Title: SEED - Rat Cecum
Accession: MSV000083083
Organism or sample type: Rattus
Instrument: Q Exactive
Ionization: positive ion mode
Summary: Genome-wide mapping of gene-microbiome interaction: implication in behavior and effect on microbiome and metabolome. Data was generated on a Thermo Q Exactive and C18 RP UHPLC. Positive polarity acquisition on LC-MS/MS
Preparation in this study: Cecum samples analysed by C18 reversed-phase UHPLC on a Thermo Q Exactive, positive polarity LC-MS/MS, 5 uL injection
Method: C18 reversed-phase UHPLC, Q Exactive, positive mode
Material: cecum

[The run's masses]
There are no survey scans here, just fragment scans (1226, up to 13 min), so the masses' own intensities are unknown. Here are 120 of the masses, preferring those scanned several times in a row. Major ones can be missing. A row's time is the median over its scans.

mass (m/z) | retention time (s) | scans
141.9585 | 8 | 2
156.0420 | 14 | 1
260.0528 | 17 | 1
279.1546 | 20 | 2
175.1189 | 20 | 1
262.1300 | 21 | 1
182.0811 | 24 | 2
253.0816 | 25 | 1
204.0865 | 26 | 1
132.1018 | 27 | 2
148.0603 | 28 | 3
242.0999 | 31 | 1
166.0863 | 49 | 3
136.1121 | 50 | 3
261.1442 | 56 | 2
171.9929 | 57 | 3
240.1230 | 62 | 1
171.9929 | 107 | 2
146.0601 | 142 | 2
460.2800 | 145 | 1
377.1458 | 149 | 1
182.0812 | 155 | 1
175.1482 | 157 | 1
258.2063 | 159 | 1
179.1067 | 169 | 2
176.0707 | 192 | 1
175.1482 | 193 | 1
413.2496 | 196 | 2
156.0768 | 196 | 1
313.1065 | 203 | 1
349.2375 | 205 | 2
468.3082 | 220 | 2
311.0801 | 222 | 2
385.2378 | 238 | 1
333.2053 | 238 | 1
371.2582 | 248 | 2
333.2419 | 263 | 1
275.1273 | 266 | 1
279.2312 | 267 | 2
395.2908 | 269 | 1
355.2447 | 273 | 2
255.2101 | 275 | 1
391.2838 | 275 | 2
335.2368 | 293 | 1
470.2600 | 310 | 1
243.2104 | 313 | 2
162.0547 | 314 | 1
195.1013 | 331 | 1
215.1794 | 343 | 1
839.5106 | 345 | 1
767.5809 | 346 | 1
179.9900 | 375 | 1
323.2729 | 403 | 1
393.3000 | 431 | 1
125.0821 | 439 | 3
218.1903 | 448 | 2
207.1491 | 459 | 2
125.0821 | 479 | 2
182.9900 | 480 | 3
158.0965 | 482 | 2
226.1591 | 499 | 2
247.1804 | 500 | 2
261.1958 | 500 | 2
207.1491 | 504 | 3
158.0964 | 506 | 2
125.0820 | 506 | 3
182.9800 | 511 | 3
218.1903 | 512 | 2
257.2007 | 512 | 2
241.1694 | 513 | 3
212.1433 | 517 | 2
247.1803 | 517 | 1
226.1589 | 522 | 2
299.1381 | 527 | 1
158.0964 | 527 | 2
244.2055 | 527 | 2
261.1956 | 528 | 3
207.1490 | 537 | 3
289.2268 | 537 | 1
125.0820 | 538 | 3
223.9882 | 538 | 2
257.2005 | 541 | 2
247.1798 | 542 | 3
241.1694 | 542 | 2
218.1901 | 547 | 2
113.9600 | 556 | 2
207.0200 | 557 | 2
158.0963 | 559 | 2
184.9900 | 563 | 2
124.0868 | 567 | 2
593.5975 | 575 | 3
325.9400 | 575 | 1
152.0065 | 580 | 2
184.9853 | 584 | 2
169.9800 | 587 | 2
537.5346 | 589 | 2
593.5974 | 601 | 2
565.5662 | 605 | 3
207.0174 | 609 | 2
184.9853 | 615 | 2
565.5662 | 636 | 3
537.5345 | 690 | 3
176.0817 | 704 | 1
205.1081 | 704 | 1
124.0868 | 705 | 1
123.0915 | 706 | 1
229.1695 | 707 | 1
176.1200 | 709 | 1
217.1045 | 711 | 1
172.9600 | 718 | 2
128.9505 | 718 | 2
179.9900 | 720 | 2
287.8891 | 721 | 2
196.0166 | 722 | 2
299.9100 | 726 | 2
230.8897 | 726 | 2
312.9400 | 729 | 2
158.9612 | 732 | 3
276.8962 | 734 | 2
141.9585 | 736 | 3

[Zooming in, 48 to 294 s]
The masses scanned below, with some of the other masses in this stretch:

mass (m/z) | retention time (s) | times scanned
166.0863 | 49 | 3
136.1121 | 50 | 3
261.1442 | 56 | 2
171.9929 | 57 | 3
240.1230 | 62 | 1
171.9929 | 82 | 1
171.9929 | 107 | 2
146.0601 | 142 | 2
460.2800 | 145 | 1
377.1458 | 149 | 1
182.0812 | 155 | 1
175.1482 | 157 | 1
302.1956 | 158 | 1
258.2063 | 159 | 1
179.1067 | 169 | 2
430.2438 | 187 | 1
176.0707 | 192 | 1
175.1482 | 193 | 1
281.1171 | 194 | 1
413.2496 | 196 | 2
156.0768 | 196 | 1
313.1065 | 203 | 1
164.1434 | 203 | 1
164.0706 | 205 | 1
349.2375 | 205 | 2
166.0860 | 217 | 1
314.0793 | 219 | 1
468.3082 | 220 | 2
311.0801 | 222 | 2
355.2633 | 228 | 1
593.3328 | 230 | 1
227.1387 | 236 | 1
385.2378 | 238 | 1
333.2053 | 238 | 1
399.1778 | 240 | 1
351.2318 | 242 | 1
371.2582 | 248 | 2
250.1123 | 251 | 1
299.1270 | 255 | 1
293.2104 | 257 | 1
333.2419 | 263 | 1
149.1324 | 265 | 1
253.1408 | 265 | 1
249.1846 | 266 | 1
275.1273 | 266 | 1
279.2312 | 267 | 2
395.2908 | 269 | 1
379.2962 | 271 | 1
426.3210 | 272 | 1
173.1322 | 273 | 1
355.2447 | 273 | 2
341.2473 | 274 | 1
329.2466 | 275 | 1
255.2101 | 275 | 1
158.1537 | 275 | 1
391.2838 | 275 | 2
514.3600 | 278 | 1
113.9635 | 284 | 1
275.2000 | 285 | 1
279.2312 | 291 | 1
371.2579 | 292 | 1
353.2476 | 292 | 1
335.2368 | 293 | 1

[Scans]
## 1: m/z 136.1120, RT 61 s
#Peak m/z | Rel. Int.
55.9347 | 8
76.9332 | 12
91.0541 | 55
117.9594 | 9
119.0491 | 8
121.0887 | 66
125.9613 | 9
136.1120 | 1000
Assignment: The ion is C9H14N+. Estimated probability 1.00.
Fragment ions: 91.0541 = C7H7+ loss of C2H7N; 121.0887 = C8H11N+•; 136.1120 = C9H14N+ (precursor)

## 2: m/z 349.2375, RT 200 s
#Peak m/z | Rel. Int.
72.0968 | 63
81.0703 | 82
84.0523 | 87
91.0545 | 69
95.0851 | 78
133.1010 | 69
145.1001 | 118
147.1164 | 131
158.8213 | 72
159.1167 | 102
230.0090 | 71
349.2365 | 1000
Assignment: The ion is C21H33O4+. Estimated probability 0.93.
Structure candidates for C21H32O4 [M+H]+, most likely first: 0.11 CC(=O)OC1CCC2(C)C3CCC4(C)C(=O)CCC4C3CCC2(O)C1; 0.09 CC(=O)OC1CCC2(CO)C(CCC3C4CCC(=O)C4(C)CCC32)C1; 0.09 CC(=O)OC1CCC2C3CCC4(O)C(=O)CCCC4(C)C3CCC12C; 0.06 CC(=O)OC1CCC2C3C(O)CC4CC(=O)CCC4(C)C3CCC12C; 0.04 CC(=O)OOC1CCC2(C)C(CCC3C4CCC(=O)C4(C)CCC32)C1; 0.61 other
Fragment ions: 81.0703 = C6H9+; 91.0545 = C7H7+; 95.0851 = C7H11+; 133.1010 = C10H13+; 145.1001 = C11H13+; 147.1164 = C11H15+; 159.1167 = C12H15+ loss of C9H18O4; 349.2365 = C21H33O4+ (precursor)

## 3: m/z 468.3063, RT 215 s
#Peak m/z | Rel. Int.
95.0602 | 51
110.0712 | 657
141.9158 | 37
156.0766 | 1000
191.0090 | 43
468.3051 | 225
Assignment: The ion is C24H42N3O6+. Estimated probability 1.00. Likely class: Carboxylic acids and derivatives.
Fragment ions: 95.0602 = C5H7N2+; 110.0712 = C5H8N3+; 156.0766 = C6H10N3O2+; 468.3051 = C24H42N3O6+ (precursor)

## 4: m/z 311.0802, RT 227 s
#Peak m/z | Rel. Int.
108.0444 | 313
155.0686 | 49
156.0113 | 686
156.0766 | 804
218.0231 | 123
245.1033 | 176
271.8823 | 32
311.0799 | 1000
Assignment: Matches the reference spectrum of Sulfadimethoxine. Formula C12H14N4O4S, ion [M+H]+, structure COc1cc(NS(=O)(=O)c2ccc(N)cc2)nc(OC)n1. Regioisomers cannot be ruled out by MS2.
Fragment ions: 108.0444 = C6H6NO+; 156.0113 = C6H6NO2S+ loss of C6H9N3O2; 156.0766 = C6H10N3O2+ loss of C6H5NO2S; 218.0231 = C6H8N3O4S+ loss of C6H7N; 245.1033 = C12H13N4O2+ loss of H2O2S; 311.0799 = C12H15N4O4S+ (precursor)

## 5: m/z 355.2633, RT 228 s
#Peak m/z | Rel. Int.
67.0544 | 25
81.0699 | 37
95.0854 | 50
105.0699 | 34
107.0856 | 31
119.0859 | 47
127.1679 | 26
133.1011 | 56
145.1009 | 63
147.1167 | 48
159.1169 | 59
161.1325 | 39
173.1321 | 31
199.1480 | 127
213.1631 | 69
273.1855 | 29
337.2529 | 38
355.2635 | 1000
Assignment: The ion is C24H35O2+. Estimated probability 1.00. Likely class: Steroids and steroid derivatives.
Fragment ions: 67.0544 = C5H7+; 81.0699 = C6H9+; 95.0854 = C7H11+; 105.0699 = C8H9+; 107.0856 = C8H11+; 119.0859 = C9H11+; 133.1011 = C10H13+; 145.1009 = C11H13+; 147.1167 = C11H15+; 159.1169 = C12H15+ loss of C12H20O2; 161.1325 = C12H17+ loss of C12H18O2; 173.1321 = C13H17+ loss of C11H18O2; 199.1480 = C15H19+ loss of C9H16O2; 213.1631 = C16H21+ loss of C8H14O2; 273.1855 = C18H25O2+ loss of C6H10; 337.2529 = C24H33O+ loss of H2O; 355.2635 = C24H35O2+ (precursor)

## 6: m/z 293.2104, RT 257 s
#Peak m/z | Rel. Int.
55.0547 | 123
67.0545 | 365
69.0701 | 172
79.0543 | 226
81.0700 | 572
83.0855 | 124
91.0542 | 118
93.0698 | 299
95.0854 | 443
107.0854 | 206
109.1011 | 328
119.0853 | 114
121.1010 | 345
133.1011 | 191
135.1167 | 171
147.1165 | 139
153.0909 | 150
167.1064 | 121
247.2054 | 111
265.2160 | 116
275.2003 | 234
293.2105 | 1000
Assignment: The ion is C18H29O3+. Estimated probability 1.00. Likely class: Fatty Acyls.
Fragment ions: 55.0547 = C4H7+; 67.0545 = C5H7+; 69.0701 = C5H9+; 79.0543 = C6H7+; 81.0700 = C6H9+; 83.0855 = C6H11+; 91.0542 = C7H7+; 93.0698 = C7H9+; 95.0854 = C7H11+ loss of C11H18O3; 107.0854 = C8H11+ loss of C10H18O3; 109.1011 = C8H13+ loss of C10H16O3; 119.0853 = C9H11+ loss of C9H18O3; 121.1010 = C9H13+ loss of C9H16O3; 133.1011 = C10H13+ loss of C8H16O3; 135.1167 = C10H15+ loss of C8H14O3; 147.1165 = C11H15+ loss of C7H14O3; 153.0909 = C9H13O2+ loss of C9H16O; 167.1064 = C10H15O2+ loss of C8H14O; 247.2054 = C17H27O+ loss of CH2O2; 265.2160 = C17H29O2+ loss of CO; 275.2003 = C18H27O2+ loss of H2O; 293.2105 = C18H29O3+ (precursor)

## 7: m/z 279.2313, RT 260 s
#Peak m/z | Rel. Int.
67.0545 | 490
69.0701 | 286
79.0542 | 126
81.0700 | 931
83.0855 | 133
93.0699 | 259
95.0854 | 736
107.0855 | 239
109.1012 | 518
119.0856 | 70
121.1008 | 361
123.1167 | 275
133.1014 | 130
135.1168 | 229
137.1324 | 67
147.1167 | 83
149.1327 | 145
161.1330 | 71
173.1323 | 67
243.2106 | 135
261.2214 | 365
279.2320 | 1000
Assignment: The ion is C18H31O2+. Estimated probability 1.00. Likely class: Fatty Acyls.
Fragment ions: 67.0545 = C5H7+; 69.0701 = C5H9+; 79.0542 = C6H7+; 81.0700 = C6H9+ loss of C12H22O2; 83.0855 = C6H11+ loss of C12H20O2; 93.0699 = C7H9+ loss of C11H22O2; 95.0854 = C7H11+ loss of C11H20O2; 107.0855 = C8H11+ loss of C10H20O2; 109.1012 = C8H13+ loss of C10H18O2; 119.0856 = C9H11+ loss of C9H20O2; 121.1008 = C9H13+ loss of C9H18O2; 123.1167 = C9H15+ loss of C9H16O2; 133.1014 = C10H13+ loss of C8H18O2; 135.1168 = C10H15+ loss of C8H16O2; 137.1324 = C10H17+ loss of C8H14O2; 147.1167 = C11H15+ loss of C7H16O2; 149.1327 = C11H17+ loss of C7H14O2; 161.1330 = C12H17+ loss of C6H14O2; 243.2106 = C18H27+ loss of 2 H2O; 261.2214 = C18H29O+ loss of H2O; 279.2320 = C18H31O2+ (precursor)

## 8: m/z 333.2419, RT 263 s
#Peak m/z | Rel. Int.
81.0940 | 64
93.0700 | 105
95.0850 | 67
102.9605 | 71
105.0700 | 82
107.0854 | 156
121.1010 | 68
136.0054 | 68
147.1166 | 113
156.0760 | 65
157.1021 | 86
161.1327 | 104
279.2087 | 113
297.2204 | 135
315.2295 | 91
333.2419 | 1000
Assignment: The ion is C21H33O3+. Estimated probability 1.00.
Structure candidates for C21H32O3 [M+H]+, most likely first: 0.15 17alpha-hydroxypregnenolone, CC(=O)C1(O)CCC2C3CC=C4CC(O)CCC4(C)C3CCC21C; 0.13 5beta-dihydrodeoxycorticosterone, CC12CCC(=O)CC1CCC1C2CCC2(C)C(C(=O)CO)CCC12; 0.08 CC(=O)C1CCC2C3C(=O)CC4CC(O)CCC4(C)C3CCC12C; 0.08 CC1OC2C(=O)C3C(CCC4CC(O)CCC43C)C3CCC1C23C; 0.06 Alfaxalone, CC(=O)C1CCC2C3CCC4CC(O)CCC4(C)C3C(=O)CC12C; 0.50 other
Fragment ions: 93.0700 = C7H9+; 95.0850 = C7H11+; 105.0700 = C8H9+; 107.0854 = C8H11+; 121.1010 = C9H13+; 147.1166 = C11H15+ loss of C10H18O3; 161.1327 = C12H17+ loss of C9H16O3; 297.2204 = C21H29O+ loss of 2 H2O; 333.2419 = C21H33O3+ (precursor)

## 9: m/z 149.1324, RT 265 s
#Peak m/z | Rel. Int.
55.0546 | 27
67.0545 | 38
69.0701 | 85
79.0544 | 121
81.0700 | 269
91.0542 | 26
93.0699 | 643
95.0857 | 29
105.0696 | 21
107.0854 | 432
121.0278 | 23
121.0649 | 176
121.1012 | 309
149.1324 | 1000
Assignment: The ion is C11H17+. Estimated probability 1.00.
Fragment ions: 55.0546 = C4H7+ loss of C7H10; 67.0545 = C5H7+ loss of C6H10; 69.0701 = C5H9+ loss of C6H8; 79.0544 = C6H7+ loss of C5H10; 81.0700 = C6H9+ loss of C5H8; 91.0542 = C7H7+ loss of C4H10; 93.0699 = C7H9+ loss of C4H8; 95.0857 = C7H11+ loss of C4H6; 107.0854 = C8H11+ loss of C3H6; 121.1012 = C9H13+ loss of C2H4; 149.1324 = C11H17+ (precursor)

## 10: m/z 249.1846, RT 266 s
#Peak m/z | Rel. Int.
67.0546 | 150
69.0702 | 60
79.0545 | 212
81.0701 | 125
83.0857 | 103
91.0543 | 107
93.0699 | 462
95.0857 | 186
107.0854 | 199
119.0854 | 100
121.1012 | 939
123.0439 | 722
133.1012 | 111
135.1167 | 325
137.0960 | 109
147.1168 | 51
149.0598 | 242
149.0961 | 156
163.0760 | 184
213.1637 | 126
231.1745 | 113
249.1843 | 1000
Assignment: The ion is C16H25O2+. Estimated probability 1.00.
Fragment ions: 67.0546 = C5H7+ loss of C11H18O2; 69.0702 = C5H9+ loss of C11H16O2; 79.0545 = C6H7+ loss of C10H18O2; 81.0701 = C6H9+ loss of C10H16O2; 83.0857 = C6H11+ loss of C10H14O2; 91.0543 = C7H7+ loss of C9H18O2; 93.0699 = C7H9+ loss of C9H16O2; 95.0857 = C7H11+ loss of C9H14O2; 107.0854 = C8H11+ loss of C8H14O2; 119.0854 = C9H11+ loss of C7H14O2; 121.1012 = C9H13+ loss of C7H12O2; 123.0439 = C7H7O2+ loss of C9H18; 133.1012 = C10H13+ loss of C6H12O2; 135.1167 = C10H15+ loss of C6H10O2; 137.0960 = C9H13O+ loss of C7H12O; 147.1168 = C11H15+ loss of C5H10O2; 149.0598 = C9H9O2+ loss of C7H16; 149.0961 = C10H13O+ loss of C6H12O; 163.0760 = C10H11O2+ loss of C6H14; 213.1637 = C16H21+ loss of 2 H2O; 231.1745 = C16H23O+ loss of H2O; 249.1843 = C16H25O2+ (precursor)

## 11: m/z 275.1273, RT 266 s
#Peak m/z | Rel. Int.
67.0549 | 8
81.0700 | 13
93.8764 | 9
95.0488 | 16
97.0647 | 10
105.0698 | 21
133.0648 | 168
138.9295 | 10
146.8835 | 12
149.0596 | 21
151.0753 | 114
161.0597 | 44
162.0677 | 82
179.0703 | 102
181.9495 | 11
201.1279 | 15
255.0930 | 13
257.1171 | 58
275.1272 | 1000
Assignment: The ion is C16H19O4+. Estimated probability 0.99.
Fragment ions: 67.0549 = C5H7+; 81.0700 = C6H9+ loss of C10H10O4; 95.0488 = C6H7O+ loss of C10H12O3; 97.0647 = C6H9O+ loss of C10H10O3; 105.0698 = C8H9+ loss of C8H10O4; 133.0648 = C9H9O+ loss of C7H10O3; 149.0596 = C9H9O2+ loss of C7H10O2; 151.0753 = C9H11O2+ loss of C7H8O2; 161.0597 = C10H9O2+ loss of C6H10O2; 162.0677 = C10H10O2+•; 179.0703 = C10H11O3+ loss of C6H8O; 201.1279 = C14H17O+ loss of C2H2O3; 257.1171 = C16H17O3+ loss of H2O; 275.1272 = C16H19O4+ (precursor)

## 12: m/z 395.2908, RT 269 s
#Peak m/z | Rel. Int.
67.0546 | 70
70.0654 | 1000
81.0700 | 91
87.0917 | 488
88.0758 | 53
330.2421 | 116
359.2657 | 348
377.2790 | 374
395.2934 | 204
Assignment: Ion C22H39N2O4+, likely [M+H]+ of C22H38N2O4; structure open. Estimated probability 0.82.
Fragment ions: 67.0546 = C5H7+; 70.0654 = C4H8N+; 81.0700 = C6H9+; 87.0917 = C4H11N2+; 88.0758 = C4H10NO+; 330.2421 = C21H32NO2+; 377.2790 = C22H37N2O3+ loss of H2O; 395.2934 = C22H39N2O4+ (precursor)

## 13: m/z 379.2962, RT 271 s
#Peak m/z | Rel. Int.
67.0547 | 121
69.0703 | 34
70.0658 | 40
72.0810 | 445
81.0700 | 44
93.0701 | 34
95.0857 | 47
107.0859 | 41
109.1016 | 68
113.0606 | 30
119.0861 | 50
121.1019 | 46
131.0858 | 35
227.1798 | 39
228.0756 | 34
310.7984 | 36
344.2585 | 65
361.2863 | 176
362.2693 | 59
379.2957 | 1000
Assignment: The ion is C22H39N2O3+. Estimated probability 0.99.
Fragment ions: 67.0547 = C5H7+; 69.0703 = C5H9+; 70.0658 = C4H8N+; 72.0810 = C4H10N+; 81.0700 = C6H9+; 93.0701 = C7H9+; 95.0857 = C7H11+; 107.0859 = C8H11+; 109.1016 = C8H13+; 113.0606 = C6H9O2+; 119.0861 = C9H11+; 121.1019 = C9H13+; 131.0858 = C10H11+; 344.2585 = C22H34NO2+ loss of H2O + NH3; 362.2693 = C22H36NO3+ loss of NH3; 379.2957 = C22H39N2O3+ (precursor)

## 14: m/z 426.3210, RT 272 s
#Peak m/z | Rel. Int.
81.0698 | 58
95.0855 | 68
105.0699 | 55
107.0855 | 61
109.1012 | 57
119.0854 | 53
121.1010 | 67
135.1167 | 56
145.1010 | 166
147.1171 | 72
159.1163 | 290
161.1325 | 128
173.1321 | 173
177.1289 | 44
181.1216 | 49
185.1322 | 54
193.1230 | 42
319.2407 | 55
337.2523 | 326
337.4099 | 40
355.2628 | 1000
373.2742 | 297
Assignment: Likely Muricholic acid, CC(CCC(=O)O)C1CCC2C3C(O)C(O)C4CC(O)CCC4(C)C3CCC12C (C24H40O5, [M+NH4]+). Estimated probability 0.71.
Structure candidates for C24H40O5 [M+NH4]+, most likely first: 0.71 Muricholic acid, CC(CCC(=O)O)C1CCC2C3C(O)C(O)C4CC(O)CCC4(C)C3CCC12C; 0.05 CC(CCC(=O)O)C1CCC2C3C(O)CC4CC(O)CCC4(C)C3C(O)CC12C; 0.24 other
Fragment ions: 81.0698 = C6H9+; 95.0855 = C7H11+; 105.0699 = C8H9+; 107.0855 = C8H11+; 109.1012 = C8H13+; 119.0854 = C9H11+; 121.1010 = C9H13+; 135.1167 = C10H15+; 145.1010 = C11H13+; 147.1171 = C11H15+; 159.1163 = C12H15+; 161.1325 = C12H17+; 173.1321 = C13H17+; 181.1216 = C11H17O2+; 185.1322 = C14H17+; 193.1230 = C12H17O2+; 337.2523 = C24H33O+; 355.2628 = C24H35O2+; 373.2742 = C24H37O3+ loss of 2 H2O + NH3

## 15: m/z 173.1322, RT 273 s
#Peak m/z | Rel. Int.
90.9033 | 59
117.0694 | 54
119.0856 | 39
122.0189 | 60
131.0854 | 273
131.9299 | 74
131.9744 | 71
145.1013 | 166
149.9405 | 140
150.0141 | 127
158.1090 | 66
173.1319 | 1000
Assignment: The ion is C13H17+. Estimated probability 0.99.
Structure candidates for C13H18O [M+H-H2O]+, most likely first: 0.10 4,6,7-trimethyl-1,2,3,4-tetrahydronaphthalen-1-ol, Cc1cc2c(cc1C)C(O)CCC2C; 0.04 2,2,4,7-tetramethyl-1,3-dihydroinden-1-ol, Cc1ccc(C)c2c1CC(C)(C)C2O; 0.86 other
Fragment ions: 117.0694 = C9H9+ loss of C4H8; 119.0856 = C9H11+ loss of C4H6; 131.0854 = C10H11+ loss of C3H6; 145.1013 = C11H13+ loss of C2H4; 158.1090 = C12H14+•; 173.1319 = C13H17+ (precursor)

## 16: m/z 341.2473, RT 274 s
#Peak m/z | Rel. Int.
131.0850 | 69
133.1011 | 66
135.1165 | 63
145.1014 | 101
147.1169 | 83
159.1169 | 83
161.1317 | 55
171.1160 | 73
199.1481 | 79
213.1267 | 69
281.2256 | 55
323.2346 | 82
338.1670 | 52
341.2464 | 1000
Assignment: The ion is C23H33O2+. Estimated probability 0.99. Likely class: Steroids and steroid derivatives.
Fragment ions: 131.0850 = C10H11+; 133.1011 = C10H13+; 135.1165 = C10H15+; 145.1014 = C11H13+ loss of C12H20O2; 147.1169 = C11H15+ loss of C12H18O2; 159.1169 = C12H15+ loss of C11H18O2; 161.1317 = C12H17+ loss of C11H16O2; 171.1160 = C13H15+ loss of C10H18O2; 199.1481 = C15H19+ loss of C8H14O2; 213.1267 = C15H17O+ loss of C8H16O; 281.2256 = C21H29+ loss of C2H4O2; 341.2464 = C23H33O2+ (precursor)

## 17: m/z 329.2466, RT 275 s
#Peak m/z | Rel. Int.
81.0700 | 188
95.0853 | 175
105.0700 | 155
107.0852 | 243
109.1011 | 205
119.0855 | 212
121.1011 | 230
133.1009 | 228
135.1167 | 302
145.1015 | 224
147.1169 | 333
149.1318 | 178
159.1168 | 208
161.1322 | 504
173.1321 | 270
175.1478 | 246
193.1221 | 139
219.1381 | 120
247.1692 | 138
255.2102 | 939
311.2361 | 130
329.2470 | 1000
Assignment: The ion is C22H33O2+. Estimated probability 1.00. Likely class: Steroids and steroid derivatives.
Fragment ions: 81.0700 = C6H9+; 95.0853 = C7H11+; 105.0700 = C8H9+; 107.0852 = C8H11+; 109.1011 = C8H13+; 119.0855 = C9H11+; 121.1011 = C9H13+; 133.1009 = C10H13+ loss of C12H20O2; 135.1167 = C10H15+ loss of C12H18O2; 145.1015 = C11H13+ loss of C11H20O2; 147.1169 = C11H15+ loss of C11H18O2; 149.1318 = C11H17+ loss of C11H16O2; 159.1168 = C12H15+ loss of C10H18O2; 161.1322 = C12H17+ loss of C10H16O2; 173.1321 = C13H17+ loss of C9H16O2; 175.1478 = C13H19+ loss of C9H14O2; 193.1221 = C12H17O2+ loss of C10H16; 219.1381 = C14H19O2+ loss of C8H14; 247.1692 = C16H23O2+ loss of C6H10; 255.2102 = C19H27+ loss of C3H6O2; 311.2361 = C22H31O+ loss of H2O; 329.2470 = C22H33O2+ (precursor)

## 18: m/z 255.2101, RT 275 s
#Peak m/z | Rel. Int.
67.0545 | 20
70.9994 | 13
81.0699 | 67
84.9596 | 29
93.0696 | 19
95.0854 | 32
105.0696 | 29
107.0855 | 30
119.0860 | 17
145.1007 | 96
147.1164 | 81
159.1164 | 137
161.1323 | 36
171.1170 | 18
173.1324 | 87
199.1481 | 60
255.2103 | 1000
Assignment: The ion is C19H27+. Estimated probability 1.00.
Fragment ions: 67.0545 = C5H7+ loss of C14H20; 81.0699 = C6H9+ loss of C13H18; 93.0696 = C7H9+ loss of C12H18; 95.0854 = C7H11+ loss of C12H16; 105.0696 = C8H9+ loss of C11H18; 107.0855 = C8H11+ loss of C11H16; 119.0860 = C9H11+ loss of C10H16; 145.1007 = C11H13+ loss of C8H14; 147.1164 = C11H15+ loss of C8H12; 159.1164 = C12H15+ loss of C7H12; 161.1323 = C12H17+ loss of C7H10; 171.1170 = C13H15+ loss of C6H12; 173.1324 = C13H17+ loss of C6H10; 199.1481 = C15H19+ loss of C4H8; 255.2103 = C19H27+ (precursor)

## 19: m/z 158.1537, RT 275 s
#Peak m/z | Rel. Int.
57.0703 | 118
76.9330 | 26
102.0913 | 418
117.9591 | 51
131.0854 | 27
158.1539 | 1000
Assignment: Ion C9H20NO+, likely [M+H]+ of C9H19NO; structure open. Estimated probability 0.97.
Fragment ions: 57.0703 = C4H9+ loss of C5H11NO; 102.0913 = C5H12NO+ loss of C4H8; 158.1539 = C9H20NO+ (precursor)

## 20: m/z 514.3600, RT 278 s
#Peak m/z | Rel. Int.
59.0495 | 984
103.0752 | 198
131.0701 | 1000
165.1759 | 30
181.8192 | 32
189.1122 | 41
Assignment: Ion C24H52NO10+, likely [M+NH4]+ of C24H48O10; structure open. Estimated probability 0.98.
Structure candidates for C24H48O10 [M+NH4]+, most likely first: 0.16 CC(O)COC(C)COC(C)COC(C)COC(C)COC(C)COC(C)COC(C)C(=O)O (in silico); 0.08 CC(O)COC(C)COC(C)COC(C)C(=O)OC(C)COC(C)COC(C)COC(C)CO; 0.04 CC(O)COC(C)COC(C)COC(C)COC(C)COC(C)COC(C)COCCC(=O)O; 0.72 other
Fragment ions: 59.0495 = C3H7O+; 103.0752 = C5H11O2+; 131.0701 = C6H11O3+; 189.1122 = C9H17O4+

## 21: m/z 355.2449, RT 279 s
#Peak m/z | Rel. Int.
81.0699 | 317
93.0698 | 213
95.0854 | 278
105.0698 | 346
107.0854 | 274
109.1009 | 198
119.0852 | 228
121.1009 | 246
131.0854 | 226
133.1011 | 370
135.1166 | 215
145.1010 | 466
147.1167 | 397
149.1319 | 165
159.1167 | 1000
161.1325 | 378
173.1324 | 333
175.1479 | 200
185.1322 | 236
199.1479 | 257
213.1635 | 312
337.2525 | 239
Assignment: Level 4: C18H36O5 | [M+Na]+.
Fragment ions: 81.0699 = C6H9+; 93.0698 = C7H9+; 95.0854 = C7H11+; 105.0698 = C8H9+; 107.0854 = C8H11+; 109.1009 = C8H13+; 119.0852 = C9H11+; 121.1009 = C9H13+; 131.0854 = C10H11+; 133.1011 = C10H13+; 135.1166 = C10H15+; 145.1010 = C11H13+; 147.1167 = C11H15+; 149.1319 = C11H17+; 159.1167 = C12H15+; 161.1325 = C12H17+; 173.1324 = C13H17+; 175.1479 = C13H19+; 185.1322 = C14H17+; 199.1479 = C15H19+; 213.1635 = C16H21+

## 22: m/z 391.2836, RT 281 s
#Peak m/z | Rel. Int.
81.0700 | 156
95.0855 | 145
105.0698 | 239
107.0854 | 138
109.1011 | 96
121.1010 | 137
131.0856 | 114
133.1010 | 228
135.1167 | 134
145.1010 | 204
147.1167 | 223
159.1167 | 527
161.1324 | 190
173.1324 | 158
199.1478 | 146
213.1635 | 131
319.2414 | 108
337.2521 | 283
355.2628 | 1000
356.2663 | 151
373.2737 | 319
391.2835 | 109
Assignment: Appears at about the same time as scan 14, and the two masses fit one molecule, C24H40O5, as [M+NH4]+ there and [M+H-H2O]+ here. So this ion is probably C24H39O4+.
Structure candidates for C24H38O4 [M+H]+, most likely first: 0.06 3beta,6beta-Dihydroxychol-4-en-24-oic Acid, CC(CCC(=O)O)C1CCC2C3CC(O)C4=CC(O)CCC4(C)C3CCC12C; 0.06 3beta,7beta-Dihydroxychol-5-en-24-oic Acid, CC(CCC(=O)O)C1CCC2C3C(O)C=C4CC(O)CCC4(C)C3CCC12C; 0.88 other
Fragment ions: 81.0700 = C6H9+; 95.0855 = C7H11+; 105.0698 = C8H9+; 107.0854 = C8H11+; 109.1011 = C8H13+; 121.1010 = C9H13+; 131.0856 = C10H11+; 133.1010 = C10H13+; 135.1167 = C10H15+; 145.1010 = C11H13+; 147.1167 = C11H15+; 159.1167 = C12H15+; 161.1324 = C12H17+; 173.1324 = C13H17+; 199.1478 = C15H19+ loss of C9H20O4; 213.1635 = C16H21+ loss of C8H18O4; 319.2414 = C24H31+; 337.2521 = C24H33O+ loss of 3 H2O; 355.2628 = C24H35O2+ loss of 2 H2O; 373.2737 = C24H37O3+ loss of H2O; 391.2835 = C24H39O4+ (precursor)

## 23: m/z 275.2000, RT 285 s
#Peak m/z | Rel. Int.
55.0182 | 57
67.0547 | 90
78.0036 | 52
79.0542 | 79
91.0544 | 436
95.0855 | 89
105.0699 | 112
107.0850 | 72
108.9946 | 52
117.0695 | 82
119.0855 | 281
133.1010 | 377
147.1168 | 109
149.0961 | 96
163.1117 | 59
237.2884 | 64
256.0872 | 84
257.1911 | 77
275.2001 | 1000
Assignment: The ion is C18H27O2+. Estimated probability 1.00.
Fragment ions: 55.0182 = C3H3O+; 67.0547 = C5H7+; 79.0542 = C6H7+ loss of C12H20O2; 91.0544 = C7H7+ loss of C11H20O2; 95.0855 = C7H11+ loss of C11H16O2; 105.0699 = C8H9+ loss of C10H18O2; 107.0850 = C8H11+ loss of C10H16O2; 117.0695 = C9H9+ loss of C9H18O2; 119.0855 = C9H11+ loss of C9H16O2; 133.1010 = C10H13+ loss of C8H14O2; 147.1168 = C11H15+ loss of C7H12O2; 149.0961 = C10H13O+ loss of C8H14O; 163.1117 = C11H15O+ loss of C7H12O; 275.2001 = C18H27O2+ (precursor)

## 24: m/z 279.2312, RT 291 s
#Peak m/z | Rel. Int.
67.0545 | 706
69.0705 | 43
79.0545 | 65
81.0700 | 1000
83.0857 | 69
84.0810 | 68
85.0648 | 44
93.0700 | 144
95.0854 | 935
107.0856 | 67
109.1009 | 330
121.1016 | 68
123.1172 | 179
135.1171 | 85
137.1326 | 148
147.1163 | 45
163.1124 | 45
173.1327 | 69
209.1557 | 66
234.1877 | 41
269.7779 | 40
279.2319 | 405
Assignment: The ion is C18H31O2+. Estimated probability 1.00. Likely class: Fatty Acyls.
Fragment ions: 67.0545 = C5H7+; 69.0705 = C5H9+; 79.0545 = C6H7+; 81.0700 = C6H9+ loss of C12H22O2; 83.0857 = C6H11+ loss of C12H20O2; 85.0648 = C5H9O+ loss of C13H22O; 93.0700 = C7H9+ loss of C11H22O2; 95.0854 = C7H11+ loss of C11H20O2; 107.0856 = C8H11+ loss of C10H20O2; 109.1009 = C8H13+ loss of C10H18O2; 121.1016 = C9H13+ loss of C9H18O2; 123.1172 = C9H15+ loss of C9H16O2; 135.1171 = C10H15+ loss of C8H16O2; 137.1326 = C10H17+ loss of C8H14O2; 147.1163 = C11H15+ loss of C7H16O2; 163.1124 = C11H15O+ loss of C7H16O; 279.2319 = C18H31O2+ (precursor)

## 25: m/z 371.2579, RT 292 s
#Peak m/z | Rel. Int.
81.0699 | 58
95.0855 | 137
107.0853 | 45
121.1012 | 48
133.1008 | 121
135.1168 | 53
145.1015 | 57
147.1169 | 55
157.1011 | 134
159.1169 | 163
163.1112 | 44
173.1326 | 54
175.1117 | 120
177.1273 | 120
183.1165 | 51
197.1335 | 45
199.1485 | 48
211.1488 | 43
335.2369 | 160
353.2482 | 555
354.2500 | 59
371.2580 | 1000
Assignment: The ion is C24H35O3+. Estimated probability 1.00. Likely class: Steroids and steroid derivatives.
Fragment ions: 81.0699 = C6H9+; 95.0855 = C7H11+; 107.0853 = C8H11+; 121.1012 = C9H13+; 133.1008 = C10H13+; 135.1168 = C10H15+; 145.1015 = C11H13+; 147.1169 = C11H15+; 157.1011 = C12H13+; 159.1169 = C12H15+; 163.1112 = C11H15O+; 173.1326 = C13H17+ loss of C11H18O3; 175.1117 = C12H15O+ loss of C12H20O2; 177.1273 = C12H17O+ loss of C12H18O2; 183.1165 = C14H15+ loss of C10H20O3; 199.1485 = C15H19+ loss of C9H16O3; 211.1488 = C16H19+ loss of C8H16O3; 335.2369 = C24H31O+ loss of 2 H2O; 353.2482 = C24H33O2+ loss of H2O; 371.2580 = C24H35O3+ (precursor)

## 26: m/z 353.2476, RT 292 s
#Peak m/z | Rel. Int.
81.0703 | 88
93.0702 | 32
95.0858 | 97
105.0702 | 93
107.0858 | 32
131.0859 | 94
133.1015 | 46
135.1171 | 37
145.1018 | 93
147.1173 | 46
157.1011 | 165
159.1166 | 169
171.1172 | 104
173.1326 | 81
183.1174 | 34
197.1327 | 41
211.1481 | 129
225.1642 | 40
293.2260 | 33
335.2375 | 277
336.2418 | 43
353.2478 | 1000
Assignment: The ion is C24H33O2+. Estimated probability 0.99.
Fragment ions: 81.0703 = C6H9+; 93.0702 = C7H9+; 95.0858 = C7H11+; 105.0702 = C8H9+; 107.0858 = C8H11+; 131.0859 = C10H11+; 133.1015 = C10H13+; 135.1171 = C10H15+; 145.1018 = C11H13+; 147.1173 = C11H15+; 157.1011 = C12H13+ loss of C12H20O2; 159.1166 = C12H15+ loss of C12H18O2; 171.1172 = C13H15+ loss of C11H18O2; 173.1326 = C13H17+ loss of C11H16O2; 183.1174 = C14H15+ loss of C10H18O2; 197.1327 = C15H17+ loss of C9H16O2; 211.1481 = C16H19+ loss of C8H14O2; 225.1642 = C17H21+ loss of C7H12O2; 293.2260 = C22H29+ loss of C2H4O2; 335.2375 = C24H31O+ loss of H2O; 353.2478 = C24H33O2+ (precursor)

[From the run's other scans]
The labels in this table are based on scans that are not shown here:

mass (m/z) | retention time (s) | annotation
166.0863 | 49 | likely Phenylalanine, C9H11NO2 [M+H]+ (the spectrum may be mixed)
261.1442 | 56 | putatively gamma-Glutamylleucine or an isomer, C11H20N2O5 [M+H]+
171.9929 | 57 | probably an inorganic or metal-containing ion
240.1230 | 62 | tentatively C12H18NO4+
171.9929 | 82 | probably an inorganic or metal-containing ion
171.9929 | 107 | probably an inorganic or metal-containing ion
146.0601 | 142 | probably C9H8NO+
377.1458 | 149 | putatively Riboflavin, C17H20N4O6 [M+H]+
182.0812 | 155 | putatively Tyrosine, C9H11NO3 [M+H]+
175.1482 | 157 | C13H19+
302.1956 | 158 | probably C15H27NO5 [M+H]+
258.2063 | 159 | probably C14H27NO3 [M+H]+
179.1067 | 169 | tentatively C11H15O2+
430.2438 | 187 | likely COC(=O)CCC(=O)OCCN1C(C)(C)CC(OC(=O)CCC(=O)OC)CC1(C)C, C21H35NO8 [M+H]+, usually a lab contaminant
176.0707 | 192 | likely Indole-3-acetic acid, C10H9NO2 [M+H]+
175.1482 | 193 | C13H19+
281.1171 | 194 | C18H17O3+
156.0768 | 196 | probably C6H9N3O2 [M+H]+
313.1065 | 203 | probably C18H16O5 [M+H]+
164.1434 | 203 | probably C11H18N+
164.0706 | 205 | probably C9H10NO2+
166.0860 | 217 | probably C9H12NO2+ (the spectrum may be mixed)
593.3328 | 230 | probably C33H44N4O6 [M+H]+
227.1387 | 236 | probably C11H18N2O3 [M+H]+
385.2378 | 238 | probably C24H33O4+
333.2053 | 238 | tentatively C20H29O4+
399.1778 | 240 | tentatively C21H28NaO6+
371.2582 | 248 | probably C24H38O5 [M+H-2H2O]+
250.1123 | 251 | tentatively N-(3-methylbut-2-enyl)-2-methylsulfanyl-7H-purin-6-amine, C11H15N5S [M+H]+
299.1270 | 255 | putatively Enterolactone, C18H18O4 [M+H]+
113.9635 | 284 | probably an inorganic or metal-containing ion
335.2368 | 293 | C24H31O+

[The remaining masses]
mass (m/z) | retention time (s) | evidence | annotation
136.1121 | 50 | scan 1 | C9H14N+
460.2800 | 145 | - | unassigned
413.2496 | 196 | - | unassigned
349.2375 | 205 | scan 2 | C21H33O4+
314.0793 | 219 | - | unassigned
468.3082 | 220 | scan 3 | C24H42N3O6+
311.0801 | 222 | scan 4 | putatively Sulfadimethoxine, C12H14N4O4S [M+H]+, often an added standard
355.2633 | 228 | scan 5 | C24H35O2+
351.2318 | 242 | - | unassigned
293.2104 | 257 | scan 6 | C18H29O3+
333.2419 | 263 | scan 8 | C21H33O3+
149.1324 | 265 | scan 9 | C11H17+
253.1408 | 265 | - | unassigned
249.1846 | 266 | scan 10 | C16H25O2+
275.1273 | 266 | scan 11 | C16H19O4+
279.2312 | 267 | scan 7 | C18H31O2+
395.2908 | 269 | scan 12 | probably C22H38N2O4 [M+H]+
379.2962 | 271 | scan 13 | C22H39N2O3+
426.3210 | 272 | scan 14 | likely Muricholic acid, C24H40O5 [M+NH4]+
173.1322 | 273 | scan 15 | C13H17+
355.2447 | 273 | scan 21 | probably C18H36O5 [M+Na]+
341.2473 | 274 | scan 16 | C23H33O2+
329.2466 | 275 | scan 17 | C22H33O2+
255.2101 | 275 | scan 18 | C19H27+
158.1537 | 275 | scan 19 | probably C9H19NO [M+H]+
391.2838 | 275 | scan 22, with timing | probably [M+H-H2O]+ of the molecule that gives 426.3210 (likely Muricholic acid)
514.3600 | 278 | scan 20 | probably C24H48O10 [M+NH4]+
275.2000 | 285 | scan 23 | C18H27O2+
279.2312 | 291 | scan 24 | C18H31O2+
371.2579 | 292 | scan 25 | C24H35O3+
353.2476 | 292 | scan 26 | C24H33O2+

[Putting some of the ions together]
- At 272 s, 2 masses probably come from one molecule, likely Muricholic acid (C24H40O5): 426.3210 [M+NH4]+ and 391.2838 [M+H-H2O]+.